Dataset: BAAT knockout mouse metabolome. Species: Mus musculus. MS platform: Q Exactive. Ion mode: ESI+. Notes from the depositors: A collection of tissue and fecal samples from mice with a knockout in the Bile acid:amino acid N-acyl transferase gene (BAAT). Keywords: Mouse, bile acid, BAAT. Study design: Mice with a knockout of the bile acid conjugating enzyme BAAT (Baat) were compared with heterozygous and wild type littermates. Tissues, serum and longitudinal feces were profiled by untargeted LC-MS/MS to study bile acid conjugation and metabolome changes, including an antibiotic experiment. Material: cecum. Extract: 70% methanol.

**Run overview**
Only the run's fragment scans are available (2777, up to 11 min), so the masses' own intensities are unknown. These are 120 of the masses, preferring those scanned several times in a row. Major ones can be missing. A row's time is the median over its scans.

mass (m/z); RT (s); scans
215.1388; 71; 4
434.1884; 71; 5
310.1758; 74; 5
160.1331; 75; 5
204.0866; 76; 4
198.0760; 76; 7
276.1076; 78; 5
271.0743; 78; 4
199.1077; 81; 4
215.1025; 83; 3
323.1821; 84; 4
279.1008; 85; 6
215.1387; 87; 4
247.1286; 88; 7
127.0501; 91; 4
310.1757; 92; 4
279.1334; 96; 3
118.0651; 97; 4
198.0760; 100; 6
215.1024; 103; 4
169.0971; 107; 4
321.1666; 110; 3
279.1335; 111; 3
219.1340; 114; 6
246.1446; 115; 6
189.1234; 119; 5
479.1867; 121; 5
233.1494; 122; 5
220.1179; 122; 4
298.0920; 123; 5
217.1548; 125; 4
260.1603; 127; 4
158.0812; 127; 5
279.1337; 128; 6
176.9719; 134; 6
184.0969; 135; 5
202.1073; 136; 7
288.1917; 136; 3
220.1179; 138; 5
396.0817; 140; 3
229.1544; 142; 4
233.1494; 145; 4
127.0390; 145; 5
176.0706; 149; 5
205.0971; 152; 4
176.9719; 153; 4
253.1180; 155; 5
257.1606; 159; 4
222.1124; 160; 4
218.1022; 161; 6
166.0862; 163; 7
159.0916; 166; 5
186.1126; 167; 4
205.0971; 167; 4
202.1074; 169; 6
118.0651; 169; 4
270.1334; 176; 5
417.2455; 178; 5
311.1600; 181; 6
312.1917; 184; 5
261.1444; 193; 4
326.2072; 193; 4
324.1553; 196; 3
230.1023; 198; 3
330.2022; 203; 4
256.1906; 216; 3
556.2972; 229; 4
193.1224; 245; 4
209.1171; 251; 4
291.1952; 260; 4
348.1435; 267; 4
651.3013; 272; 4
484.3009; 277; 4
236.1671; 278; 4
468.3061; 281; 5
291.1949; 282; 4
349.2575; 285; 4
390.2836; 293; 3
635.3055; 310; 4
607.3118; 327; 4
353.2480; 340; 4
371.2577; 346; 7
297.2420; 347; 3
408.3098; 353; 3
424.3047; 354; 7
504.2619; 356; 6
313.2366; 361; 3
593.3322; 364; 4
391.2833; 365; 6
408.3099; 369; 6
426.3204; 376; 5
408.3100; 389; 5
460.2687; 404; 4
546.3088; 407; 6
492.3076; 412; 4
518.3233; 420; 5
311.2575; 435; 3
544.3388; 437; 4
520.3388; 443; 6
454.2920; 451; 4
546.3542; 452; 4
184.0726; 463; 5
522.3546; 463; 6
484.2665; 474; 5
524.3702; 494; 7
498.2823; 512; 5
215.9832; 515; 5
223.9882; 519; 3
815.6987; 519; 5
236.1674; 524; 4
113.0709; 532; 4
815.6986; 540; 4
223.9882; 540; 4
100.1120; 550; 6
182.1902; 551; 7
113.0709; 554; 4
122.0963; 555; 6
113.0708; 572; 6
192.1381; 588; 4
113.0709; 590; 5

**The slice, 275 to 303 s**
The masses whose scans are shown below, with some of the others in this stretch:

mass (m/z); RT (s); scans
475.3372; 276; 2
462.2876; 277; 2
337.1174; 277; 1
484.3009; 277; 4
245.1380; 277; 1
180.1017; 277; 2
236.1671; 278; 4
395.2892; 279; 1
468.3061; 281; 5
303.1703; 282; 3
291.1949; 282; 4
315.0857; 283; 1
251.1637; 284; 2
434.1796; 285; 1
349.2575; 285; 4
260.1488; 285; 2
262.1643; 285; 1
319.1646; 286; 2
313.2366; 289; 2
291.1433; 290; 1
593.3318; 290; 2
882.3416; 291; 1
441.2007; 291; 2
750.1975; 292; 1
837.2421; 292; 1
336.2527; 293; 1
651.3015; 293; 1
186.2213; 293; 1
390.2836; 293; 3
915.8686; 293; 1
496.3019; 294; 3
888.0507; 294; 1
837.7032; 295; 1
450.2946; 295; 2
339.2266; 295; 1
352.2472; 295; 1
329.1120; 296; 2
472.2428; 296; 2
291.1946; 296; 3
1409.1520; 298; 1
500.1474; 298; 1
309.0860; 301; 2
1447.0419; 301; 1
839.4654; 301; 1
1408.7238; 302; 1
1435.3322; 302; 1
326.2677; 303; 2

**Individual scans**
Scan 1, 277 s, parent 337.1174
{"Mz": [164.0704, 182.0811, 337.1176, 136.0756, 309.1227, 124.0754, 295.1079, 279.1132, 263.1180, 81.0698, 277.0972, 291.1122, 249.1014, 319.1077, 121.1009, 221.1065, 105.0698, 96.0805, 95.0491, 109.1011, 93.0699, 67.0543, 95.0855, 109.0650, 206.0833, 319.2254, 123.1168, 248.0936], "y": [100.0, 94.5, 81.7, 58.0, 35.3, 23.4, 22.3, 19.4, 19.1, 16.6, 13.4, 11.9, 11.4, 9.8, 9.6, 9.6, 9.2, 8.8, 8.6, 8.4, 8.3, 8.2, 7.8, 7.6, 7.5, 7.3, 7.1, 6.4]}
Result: Ion formula probably C19H17N2O4+. Possibly formed in the source.
Annotated peaks:
337.1176 precursor
319.1077 C19H15N2O3+
309.1227 C18H17N2O3+
295.1079 C17H15N2O3+
291.1122 C18H15N2O2+
279.1132 C17H15N2O2+
277.0972 C17H13N2O2+
263.1180 C17H15N2O+
249.1014 C16H13N2O+
221.1065 C15H13N2+
182.0811 C9H12NO3+
164.0704 C9H10NO2+
136.0756 C8H10NO+
124.0754 C7H10NO+
109.0650 C7H9O+
105.0698 C8H9+
96.0805 C6H10N+
95.0855 C7H11+
95.0491 C6H7O+
93.0699 C7H9+
81.0698 C6H9+
67.0543 C5H7+

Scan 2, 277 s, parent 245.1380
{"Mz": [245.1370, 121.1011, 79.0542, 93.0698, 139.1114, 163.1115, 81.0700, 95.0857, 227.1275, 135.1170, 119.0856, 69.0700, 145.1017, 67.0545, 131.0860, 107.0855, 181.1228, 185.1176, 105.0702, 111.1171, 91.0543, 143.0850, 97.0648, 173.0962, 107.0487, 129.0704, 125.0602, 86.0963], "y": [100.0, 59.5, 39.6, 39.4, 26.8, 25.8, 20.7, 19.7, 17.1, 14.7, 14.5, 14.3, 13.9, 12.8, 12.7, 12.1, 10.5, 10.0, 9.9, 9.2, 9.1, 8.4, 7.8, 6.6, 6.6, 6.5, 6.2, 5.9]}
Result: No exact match. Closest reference: FA 12:2;O2 ([M+H]+ 229.1434), shifted by +15.9949 (+O). (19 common, 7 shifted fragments) Ion C12H21O5+, neutral C12H20O5. The scaffold is a hypothesis.
Annotated peaks:
245.1370 precursor
181.1228 C11H17O2+
173.0962 C12H13O+
163.1115 C11H15O+
139.1114 C9H15O+
129.0704 C10H9+
125.0602 C7H9O2+
121.1011 C9H13+
119.0856 C9H11+
107.0855 C8H11+
107.0487 C7H7O+
105.0702 C8H9+
97.0648 C6H9O+
95.0857 C7H11+
93.0698 C7H9+
91.0543 C7H7+
81.0700 C6H9+
79.0542 C6H7+
69.0700 C5H9+
67.0545 C5H7+

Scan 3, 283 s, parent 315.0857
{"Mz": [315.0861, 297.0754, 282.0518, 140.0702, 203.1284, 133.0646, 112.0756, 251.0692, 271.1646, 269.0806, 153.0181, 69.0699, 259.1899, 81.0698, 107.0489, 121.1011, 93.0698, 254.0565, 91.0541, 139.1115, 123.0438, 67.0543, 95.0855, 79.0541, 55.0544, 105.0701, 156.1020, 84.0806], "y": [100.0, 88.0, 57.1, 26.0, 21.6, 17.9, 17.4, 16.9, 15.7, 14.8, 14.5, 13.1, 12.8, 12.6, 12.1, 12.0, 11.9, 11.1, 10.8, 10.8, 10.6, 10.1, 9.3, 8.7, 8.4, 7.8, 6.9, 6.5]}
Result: The ion is C17H15O6+.
Annotated peaks:
315.0861 precursor
297.0754 C17H13O5+
282.0518 C16H10O5+•
269.0806 C16H13O4+
254.0565 C15H10O4+•
251.0692 C16H11O3+
153.0181 C7H5O4+
133.0646 C9H9O+
123.0438 C7H7O2+
107.0489 C7H7O+
105.0701 C8H9+
93.0698 C7H9+
91.0541 C7H7+
81.0698 C6H9+
79.0541 C6H7+
69.0699 C5H9+
67.0543 C5H7+
55.0544 C4H7+

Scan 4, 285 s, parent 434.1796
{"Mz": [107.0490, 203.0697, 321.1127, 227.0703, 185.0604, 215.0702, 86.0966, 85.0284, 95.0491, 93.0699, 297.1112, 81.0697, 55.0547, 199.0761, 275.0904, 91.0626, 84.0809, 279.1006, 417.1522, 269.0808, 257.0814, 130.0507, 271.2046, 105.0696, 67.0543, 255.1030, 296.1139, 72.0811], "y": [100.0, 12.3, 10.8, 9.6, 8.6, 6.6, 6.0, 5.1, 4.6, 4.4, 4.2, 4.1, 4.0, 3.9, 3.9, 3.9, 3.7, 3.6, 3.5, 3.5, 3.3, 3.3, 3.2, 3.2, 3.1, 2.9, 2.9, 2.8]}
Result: Ion C22H28NO8+, likely [M+NH4]+ of C22H24O8; structure open.
Annotated peaks:
321.1127 C20H17O4+
297.1112 C18H17O4+
227.0703 C14H11O3+
215.0702 C13H11O3+
203.0697 C12H11O3+
185.0604 C12H9O2+
107.0490 C7H7O+
95.0491 C6H7O+
93.0699 C7H9+
85.0284 C4H5O2+
81.0697 C6H9+

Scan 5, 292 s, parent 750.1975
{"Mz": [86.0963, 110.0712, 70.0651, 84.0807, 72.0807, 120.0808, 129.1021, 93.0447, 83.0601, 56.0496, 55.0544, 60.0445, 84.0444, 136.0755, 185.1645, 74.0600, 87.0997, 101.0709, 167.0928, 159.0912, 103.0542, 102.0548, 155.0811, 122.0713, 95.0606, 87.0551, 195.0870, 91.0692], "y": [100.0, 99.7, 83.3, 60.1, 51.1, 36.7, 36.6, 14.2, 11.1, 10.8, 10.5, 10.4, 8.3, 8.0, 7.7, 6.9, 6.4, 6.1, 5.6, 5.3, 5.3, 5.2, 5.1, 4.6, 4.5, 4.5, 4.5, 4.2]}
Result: By mass alone: 167.0928 C7H11N4O+, 159.0912 C10H11N2+, 155.0811 C7H11N2O2+, 136.0755 C8H10NO+, 129.1021 C6H13N2O+, 120.0808 C8H10N+, 110.0712 C5H8N3+, 103.0542 C8H7+, 102.0548 C4H8NO2+, 101.0709 C4H9N2O+, 93.0447 C5H5N2+, 86.0963 C5H12N+, 84.0807 C5H10N+, 84.0444 C4H6NO+, 83.0601 C4H7N2+, 74.0600 C3H8NO+, 72.0807 C4H10N+, 70.0651 C4H8N+, 60.0445 C2H6NO+, 56.0496 C3H6N+, 55.0544 C4H7+. Possible markers: 120.0808 (phenylalanine immonium), 110.0712 (histidine immonium), 86.0963 (leucine or isoleucine immonium).

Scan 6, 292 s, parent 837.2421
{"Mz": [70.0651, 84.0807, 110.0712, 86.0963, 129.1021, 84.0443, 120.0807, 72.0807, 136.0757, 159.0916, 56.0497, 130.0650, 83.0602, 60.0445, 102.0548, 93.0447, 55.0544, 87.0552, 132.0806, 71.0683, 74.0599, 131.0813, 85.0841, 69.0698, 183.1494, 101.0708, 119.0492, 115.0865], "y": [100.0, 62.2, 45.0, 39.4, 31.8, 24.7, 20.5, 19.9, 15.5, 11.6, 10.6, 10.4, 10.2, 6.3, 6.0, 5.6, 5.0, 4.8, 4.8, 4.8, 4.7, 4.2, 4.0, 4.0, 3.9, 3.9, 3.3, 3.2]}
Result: By mass alone: 159.0916 C10H11N2+, 136.0757 C8H10NO+, 130.0650 C9H8N+, 129.1021 C6H13N2O+, 120.0807 C8H10N+, 110.0712 C5H8N3+, 102.0548 C4H8NO2+, 93.0447 C5H5N2+, 86.0963 C5H12N+, 84.0807 C5H10N+, 84.0443 C4H6NO+, 83.0602 C4H7N2+, 72.0807 C4H10N+, 70.0651 C4H8N+, 60.0445 C2H6NO+, 56.0497 C3H6N+, 55.0544 C4H7+. Possible markers: 136.0757 (tyrosine immonium), 120.0807 (phenylalanine immonium), 110.0712 (histidine immonium).

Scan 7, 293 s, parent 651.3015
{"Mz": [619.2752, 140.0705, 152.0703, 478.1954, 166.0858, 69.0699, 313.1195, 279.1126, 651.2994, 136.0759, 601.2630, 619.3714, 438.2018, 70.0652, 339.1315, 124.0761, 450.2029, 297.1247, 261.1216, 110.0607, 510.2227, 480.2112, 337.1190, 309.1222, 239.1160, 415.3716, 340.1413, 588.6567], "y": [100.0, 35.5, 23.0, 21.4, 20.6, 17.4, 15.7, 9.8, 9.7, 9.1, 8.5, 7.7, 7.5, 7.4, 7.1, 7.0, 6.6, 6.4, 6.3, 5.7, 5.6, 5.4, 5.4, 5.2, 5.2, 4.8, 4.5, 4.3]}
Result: Ion C34H43N4O9+, likely [M+H]+ of C34H42N4O9; structure open. This scan alone may not settle the call.
Annotated peaks:
651.2994 precursor
619.2752 C33H39N4O8+
601.2630 C33H37N4O7+
510.2227 C27H32N3O7+
480.2112 C26H30N3O6+
478.1954 C26H28N3O6+
450.2029 C25H28N3O5+
438.2018 C24H28N3O5+
337.1190 C19H17N2O4+
313.1195 C20H15N3O+•
309.1222 C18H17N2O3+
279.1126 C17H15N2O2+
166.0858 C9H12NO2+
152.0703 C8H10NO2+
140.0705 C7H10NO2+
136.0759 C8H10NO+
124.0761 C7H10NO+
110.0607 C6H8NO+
70.0652 C4H8N+
69.0699 C5H9+

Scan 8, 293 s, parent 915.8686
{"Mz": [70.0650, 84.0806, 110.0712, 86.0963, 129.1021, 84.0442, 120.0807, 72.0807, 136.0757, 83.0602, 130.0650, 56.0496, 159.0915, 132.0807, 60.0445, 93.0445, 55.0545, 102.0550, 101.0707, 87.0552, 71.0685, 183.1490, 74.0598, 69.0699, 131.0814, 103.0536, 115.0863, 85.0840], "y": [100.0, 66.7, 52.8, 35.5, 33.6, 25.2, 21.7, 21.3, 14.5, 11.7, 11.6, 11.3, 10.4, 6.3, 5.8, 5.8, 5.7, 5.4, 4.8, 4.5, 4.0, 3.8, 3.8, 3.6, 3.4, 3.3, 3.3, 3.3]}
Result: By mass alone: 159.0915 C10H11N2+, 136.0757 C8H10NO+, 132.0807 C9H10N+, 130.0650 C9H8N+, 129.1021 C6H13N2O+, 120.0807 C8H10N+, 110.0712 C5H8N3+, 102.0550 C4H8NO2+, 93.0445 C5H5N2+, 86.0963 C5H12N+, 84.0806 C5H10N+, 84.0442 C4H6NO+, 83.0602 C4H7N2+, 72.0807 C4H10N+, 70.0650 C4H8N+, 60.0445 C2H6NO+, 56.0496 C3H6N+, 55.0545 C4H7+. Possible markers: 120.0807 (phenylalanine immonium), 110.0712 (histidine immonium), 86.0963 (leucine or isoleucine immonium).

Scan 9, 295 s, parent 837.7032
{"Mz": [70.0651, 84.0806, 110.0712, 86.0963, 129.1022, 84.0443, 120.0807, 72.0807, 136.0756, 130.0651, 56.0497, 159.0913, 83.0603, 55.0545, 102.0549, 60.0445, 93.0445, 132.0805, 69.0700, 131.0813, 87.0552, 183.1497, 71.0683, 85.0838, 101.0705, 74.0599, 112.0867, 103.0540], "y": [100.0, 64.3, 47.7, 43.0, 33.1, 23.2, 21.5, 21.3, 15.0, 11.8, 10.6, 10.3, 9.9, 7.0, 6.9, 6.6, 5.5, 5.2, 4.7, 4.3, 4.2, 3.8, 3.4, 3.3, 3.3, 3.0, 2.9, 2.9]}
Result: By mass alone: 159.0913 C10H11N2+, 136.0756 C8H10NO+, 132.0805 C9H10N+, 130.0651 C9H8N+, 129.1022 C6H13N2O+, 120.0807 C8H10N+, 110.0712 C5H8N3+, 102.0549 C4H8NO2+, 93.0445 C5H5N2+, 86.0963 C5H12N+, 84.0806 C5H10N+, 84.0443 C4H6NO+, 83.0603 C4H7N2+, 72.0807 C4H10N+, 70.0651 C4H8N+, 60.0445 C2H6NO+, 56.0497 C3H6N+, 55.0545 C4H7+. Possible markers: 136.0756 (tyrosine immonium), 120.0807 (phenylalanine immonium), 110.0712 (histidine immonium).

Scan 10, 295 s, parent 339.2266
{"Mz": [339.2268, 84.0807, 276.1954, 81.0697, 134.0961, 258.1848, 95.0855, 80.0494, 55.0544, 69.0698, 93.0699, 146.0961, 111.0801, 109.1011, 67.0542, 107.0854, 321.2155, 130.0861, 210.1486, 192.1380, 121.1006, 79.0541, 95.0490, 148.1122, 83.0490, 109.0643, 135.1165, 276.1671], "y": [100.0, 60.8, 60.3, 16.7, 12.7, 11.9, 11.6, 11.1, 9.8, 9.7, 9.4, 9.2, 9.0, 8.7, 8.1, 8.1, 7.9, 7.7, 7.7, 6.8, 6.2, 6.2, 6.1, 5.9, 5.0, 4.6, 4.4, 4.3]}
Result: Ion C18H31N2O4+; neutral C18H30N2O4, RDBE 5; structure open.
Annotated peaks:
339.2268 precursor
276.1954 C17H26NO2+
258.1848 C17H24NO+
210.1486 C12H20NO2+
192.1380 C12H18NO+
148.1122 C10H14N+
146.0961 C10H12N+
135.1165 C10H15+
134.0961 C9H12N+
130.0861 C6H12NO2+
121.1006 C9H13+
111.0801 C7H11O+
109.1011 C8H13+
109.0643 C7H9O+
107.0854 C8H11+
95.0855 C7H11+
95.0490 C6H7O+
93.0699 C7H9+
84.0807 C5H10N+
83.0490 C5H7O+
81.0697 C6H9+
80.0494 C5H6N+
79.0541 C6H7+
69.0698 C5H9+
67.0542 C5H7+
55.0544 C4H7+

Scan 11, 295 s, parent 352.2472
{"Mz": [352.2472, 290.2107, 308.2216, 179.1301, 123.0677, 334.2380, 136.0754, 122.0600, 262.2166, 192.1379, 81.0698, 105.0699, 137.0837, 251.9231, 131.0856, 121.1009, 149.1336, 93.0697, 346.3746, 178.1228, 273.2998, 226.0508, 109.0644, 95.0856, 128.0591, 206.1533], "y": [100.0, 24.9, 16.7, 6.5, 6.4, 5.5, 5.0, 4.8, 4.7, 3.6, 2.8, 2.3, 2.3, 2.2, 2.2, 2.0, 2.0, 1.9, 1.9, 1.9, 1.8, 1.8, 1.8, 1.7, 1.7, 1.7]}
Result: The ion is C20H34NO4+.
Annotated peaks:
352.2472 precursor
334.2380 C20H32NO3+
308.2216 C18H30NO3+
290.2107 C18H28NO2+
262.2166 C17H28NO+
206.1533 C13H20NO+
192.1379 C12H18NO+
179.1301 C11H17NO+•
178.1228 C11H16NO+
136.0754 C8H10NO+
131.0856 C10H11+
123.0677 C7H9NO+•
122.0600 C7H8NO+
121.1009 C9H13+
109.0644 C7H9O+
105.0699 C8H9+
95.0856 C7H11+
93.0697 C7H9+
81.0698 C6H9+

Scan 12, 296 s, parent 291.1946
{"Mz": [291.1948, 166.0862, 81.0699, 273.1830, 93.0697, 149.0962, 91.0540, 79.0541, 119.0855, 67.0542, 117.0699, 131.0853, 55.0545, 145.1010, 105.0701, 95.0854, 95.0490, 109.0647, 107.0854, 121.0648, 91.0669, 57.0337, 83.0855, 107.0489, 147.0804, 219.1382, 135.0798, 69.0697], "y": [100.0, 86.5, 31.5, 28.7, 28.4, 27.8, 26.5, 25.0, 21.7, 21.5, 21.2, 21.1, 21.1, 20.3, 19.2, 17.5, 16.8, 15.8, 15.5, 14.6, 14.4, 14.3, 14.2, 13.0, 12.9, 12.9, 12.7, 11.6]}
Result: The ion is C18H27O3+.
Annotated peaks:
291.1948 precursor
219.1382 C14H19O2+
149.0962 C10H13O+
147.0804 C10H11O+
145.1010 C11H13+
135.0798 C9H11O+
131.0853 C10H11+
121.0648 C8H9O+
119.0855 C9H11+
117.0699 C9H9+
109.0647 C7H9O+
107.0854 C8H11+
107.0489 C7H7O+
105.0701 C8H9+
95.0854 C7H11+
95.0490 C6H7O+
93.0697 C7H9+
91.0540 C7H7+
83.0855 C6H11+
81.0699 C6H9+
79.0541 C6H7+
69.0697 C5H9+
67.0542 C5H7+
57.0337 C3H5O+
55.0545 C4H7+

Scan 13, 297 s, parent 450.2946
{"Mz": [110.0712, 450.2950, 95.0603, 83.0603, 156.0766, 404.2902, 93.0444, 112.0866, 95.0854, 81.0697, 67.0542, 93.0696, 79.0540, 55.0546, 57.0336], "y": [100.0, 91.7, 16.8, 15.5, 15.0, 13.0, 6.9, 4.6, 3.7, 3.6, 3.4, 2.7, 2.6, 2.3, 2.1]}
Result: Ion C24H40N3O5+, likely [M+H]+ of C24H39N3O5; structure open. Likely class: Carboxylic acids and derivatives.
Annotated peaks:
450.2950 precursor
404.2902 C23H38N3O3+
156.0766 C6H10N3O2+
112.0866 C5H10N3+
110.0712 C5H8N3+
95.0603 C5H7N2+
93.0444 C5H5N2+
83.0603 C4H7N2+

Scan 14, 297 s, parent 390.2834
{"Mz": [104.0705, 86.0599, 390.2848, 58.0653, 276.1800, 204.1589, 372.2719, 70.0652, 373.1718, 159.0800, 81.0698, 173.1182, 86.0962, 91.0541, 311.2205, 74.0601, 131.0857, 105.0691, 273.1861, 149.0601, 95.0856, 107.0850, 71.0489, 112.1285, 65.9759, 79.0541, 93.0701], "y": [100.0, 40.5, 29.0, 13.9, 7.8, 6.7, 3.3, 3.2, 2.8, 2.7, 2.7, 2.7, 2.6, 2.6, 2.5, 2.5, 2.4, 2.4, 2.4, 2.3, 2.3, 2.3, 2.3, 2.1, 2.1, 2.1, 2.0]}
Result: Ion formula probably C20H40NO6+. This scan alone may not settle the call.
Annotated peaks:
390.2848 precursor
276.1800 C13H26NO5+
204.1589 C10H22NO3+
104.0705 C4H10NO2+
86.0599 C4H8NO+
58.0653 C3H8N+

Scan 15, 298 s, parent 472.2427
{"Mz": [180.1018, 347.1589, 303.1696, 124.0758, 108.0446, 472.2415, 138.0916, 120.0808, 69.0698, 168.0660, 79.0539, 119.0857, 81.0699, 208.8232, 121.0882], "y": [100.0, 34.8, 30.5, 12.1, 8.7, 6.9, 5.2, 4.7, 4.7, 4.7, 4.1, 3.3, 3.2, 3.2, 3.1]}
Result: Ion formula probably C25H34N3O6+. This ion alone may not settle the call.
Annotated peaks:
472.2415 precursor
347.1589 C18H23N2O5+
303.1696 C17H23N2O3+
180.1018 C10H14NO2+
168.0660 C8H10NO3+
138.0916 C8H12NO+
124.0758 C7H10NO+
120.0808 C8H10N+
108.0446 C6H6NO+
79.0539 C6H7+
69.0698 C5H9+

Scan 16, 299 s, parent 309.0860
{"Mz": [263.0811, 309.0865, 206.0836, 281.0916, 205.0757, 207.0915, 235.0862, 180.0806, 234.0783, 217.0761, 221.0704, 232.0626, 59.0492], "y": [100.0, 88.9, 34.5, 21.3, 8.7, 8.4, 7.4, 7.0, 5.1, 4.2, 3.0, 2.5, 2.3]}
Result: Tentatively Flazin, O=C(O)c1cc2c([nH]c3ccccc32)c(-c2ccc(CO)o2)n1 (C17H12N2O4, [M+H]+).
Structure candidates for C17H12N2O4 [M+H]+, most likely first:
52% Flazin, O=C(O)c1cc2c([nH]c3ccccc32)c(-c2ccc(CO)o2)n1
3% O=C1c2ncccc2-c2[nH]c(=O)c3cc(CO)c(CO)cc3c21
45% something else
Annotated peaks:
309.0865 precursor
281.0916 C16H13N2O3+
263.0811 C16H11N2O2+
235.0862 C15H11N2O+
217.0761 C15H9N2+
207.0915 C14H11N2+
206.0836 C14H10N2+•
205.0757 C14H9N2+
180.0806 C13H10N+

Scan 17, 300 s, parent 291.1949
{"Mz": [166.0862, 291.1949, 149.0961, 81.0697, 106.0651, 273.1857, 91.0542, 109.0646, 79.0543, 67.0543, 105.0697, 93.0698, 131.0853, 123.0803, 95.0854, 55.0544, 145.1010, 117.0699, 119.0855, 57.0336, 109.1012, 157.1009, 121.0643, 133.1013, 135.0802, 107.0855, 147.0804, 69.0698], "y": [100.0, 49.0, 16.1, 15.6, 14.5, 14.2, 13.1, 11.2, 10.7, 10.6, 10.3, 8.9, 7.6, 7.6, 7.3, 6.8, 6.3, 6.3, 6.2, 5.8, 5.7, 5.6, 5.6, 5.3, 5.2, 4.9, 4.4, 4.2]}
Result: The ion is C18H27O3+.

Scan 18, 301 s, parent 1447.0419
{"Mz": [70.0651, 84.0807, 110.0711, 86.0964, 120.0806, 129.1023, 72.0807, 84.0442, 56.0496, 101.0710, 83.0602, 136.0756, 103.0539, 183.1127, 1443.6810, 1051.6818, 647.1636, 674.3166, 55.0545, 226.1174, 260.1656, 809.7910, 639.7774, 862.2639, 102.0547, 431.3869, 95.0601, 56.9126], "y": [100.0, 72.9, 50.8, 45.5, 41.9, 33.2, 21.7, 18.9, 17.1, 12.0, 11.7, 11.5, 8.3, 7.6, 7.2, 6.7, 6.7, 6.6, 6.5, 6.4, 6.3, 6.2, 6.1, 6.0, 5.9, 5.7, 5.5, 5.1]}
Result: By mass alone: 136.0756 C8H10NO+, 129.1023 C6H13N2O+, 120.0806 C8H10N+, 110.0711 C5H8N3+, 103.0539 C8H7+, 102.0547 C4H8NO2+, 101.0710 C4H9N2O+, 95.0601 C5H7N2+, 86.0964 C5H12N+, 84.0807 C5H10N+, 84.0442 C4H6NO+, 83.0602 C4H7N2+, 72.0807 C4H10N+, 70.0651 C4H8N+, 56.0496 C3H6N+, 55.0545 C4H7+. Possible markers: 120.0806 (phenylalanine immonium), 110.0711 (histidine immonium), 86.0964 (leucine or isoleucine immonium).

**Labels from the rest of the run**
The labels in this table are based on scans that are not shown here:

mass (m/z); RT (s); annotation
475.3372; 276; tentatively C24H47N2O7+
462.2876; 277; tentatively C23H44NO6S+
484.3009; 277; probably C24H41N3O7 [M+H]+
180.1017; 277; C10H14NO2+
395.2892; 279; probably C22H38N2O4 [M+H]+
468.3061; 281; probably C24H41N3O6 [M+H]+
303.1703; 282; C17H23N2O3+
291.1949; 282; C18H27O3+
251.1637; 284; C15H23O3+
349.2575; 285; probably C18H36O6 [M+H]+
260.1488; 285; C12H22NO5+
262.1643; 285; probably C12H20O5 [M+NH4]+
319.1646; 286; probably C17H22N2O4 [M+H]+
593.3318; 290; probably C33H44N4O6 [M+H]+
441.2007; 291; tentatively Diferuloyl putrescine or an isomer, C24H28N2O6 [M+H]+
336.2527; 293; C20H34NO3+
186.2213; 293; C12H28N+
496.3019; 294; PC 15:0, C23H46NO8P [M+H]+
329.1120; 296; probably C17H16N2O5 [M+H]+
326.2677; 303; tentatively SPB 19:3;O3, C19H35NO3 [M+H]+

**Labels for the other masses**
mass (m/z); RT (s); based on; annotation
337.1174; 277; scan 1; tentatively C19H17N2O4+
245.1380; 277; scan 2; probably C12H20O5 [M+H]+
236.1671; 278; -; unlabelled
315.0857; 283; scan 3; C17H15O6+
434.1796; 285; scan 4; probably C22H24O8 [M+NH4]+
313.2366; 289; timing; probably [M+H-2H2O]+ of the molecule that gives 349.2575 (C18H36O6)
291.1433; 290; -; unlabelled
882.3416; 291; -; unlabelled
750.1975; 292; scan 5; unlabelled
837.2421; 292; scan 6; unlabelled
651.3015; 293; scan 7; probably C34H42N4O9 [M+H]+
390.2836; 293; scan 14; tentatively C20H40NO6+
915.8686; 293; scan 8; unlabelled
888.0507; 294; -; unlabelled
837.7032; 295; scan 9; unlabelled
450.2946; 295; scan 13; probably C24H39N3O5 [M+H]+
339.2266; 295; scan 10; C18H31N2O4+
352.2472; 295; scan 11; C20H34NO4+
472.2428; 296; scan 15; tentatively C25H34N3O6+
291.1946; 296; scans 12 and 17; C18H27O3+
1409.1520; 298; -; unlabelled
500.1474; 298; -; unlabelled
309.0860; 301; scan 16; tentatively Flazin, C17H12N2O4 [M+H]+
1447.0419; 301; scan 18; unlabelled
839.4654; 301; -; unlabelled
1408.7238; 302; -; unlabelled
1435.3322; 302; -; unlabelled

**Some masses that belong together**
- At 285 s, 2 masses probably come from one molecule, C18H36O6: 349.2575 [M+H]+ and 313.2366 [M+H-2H2O]+.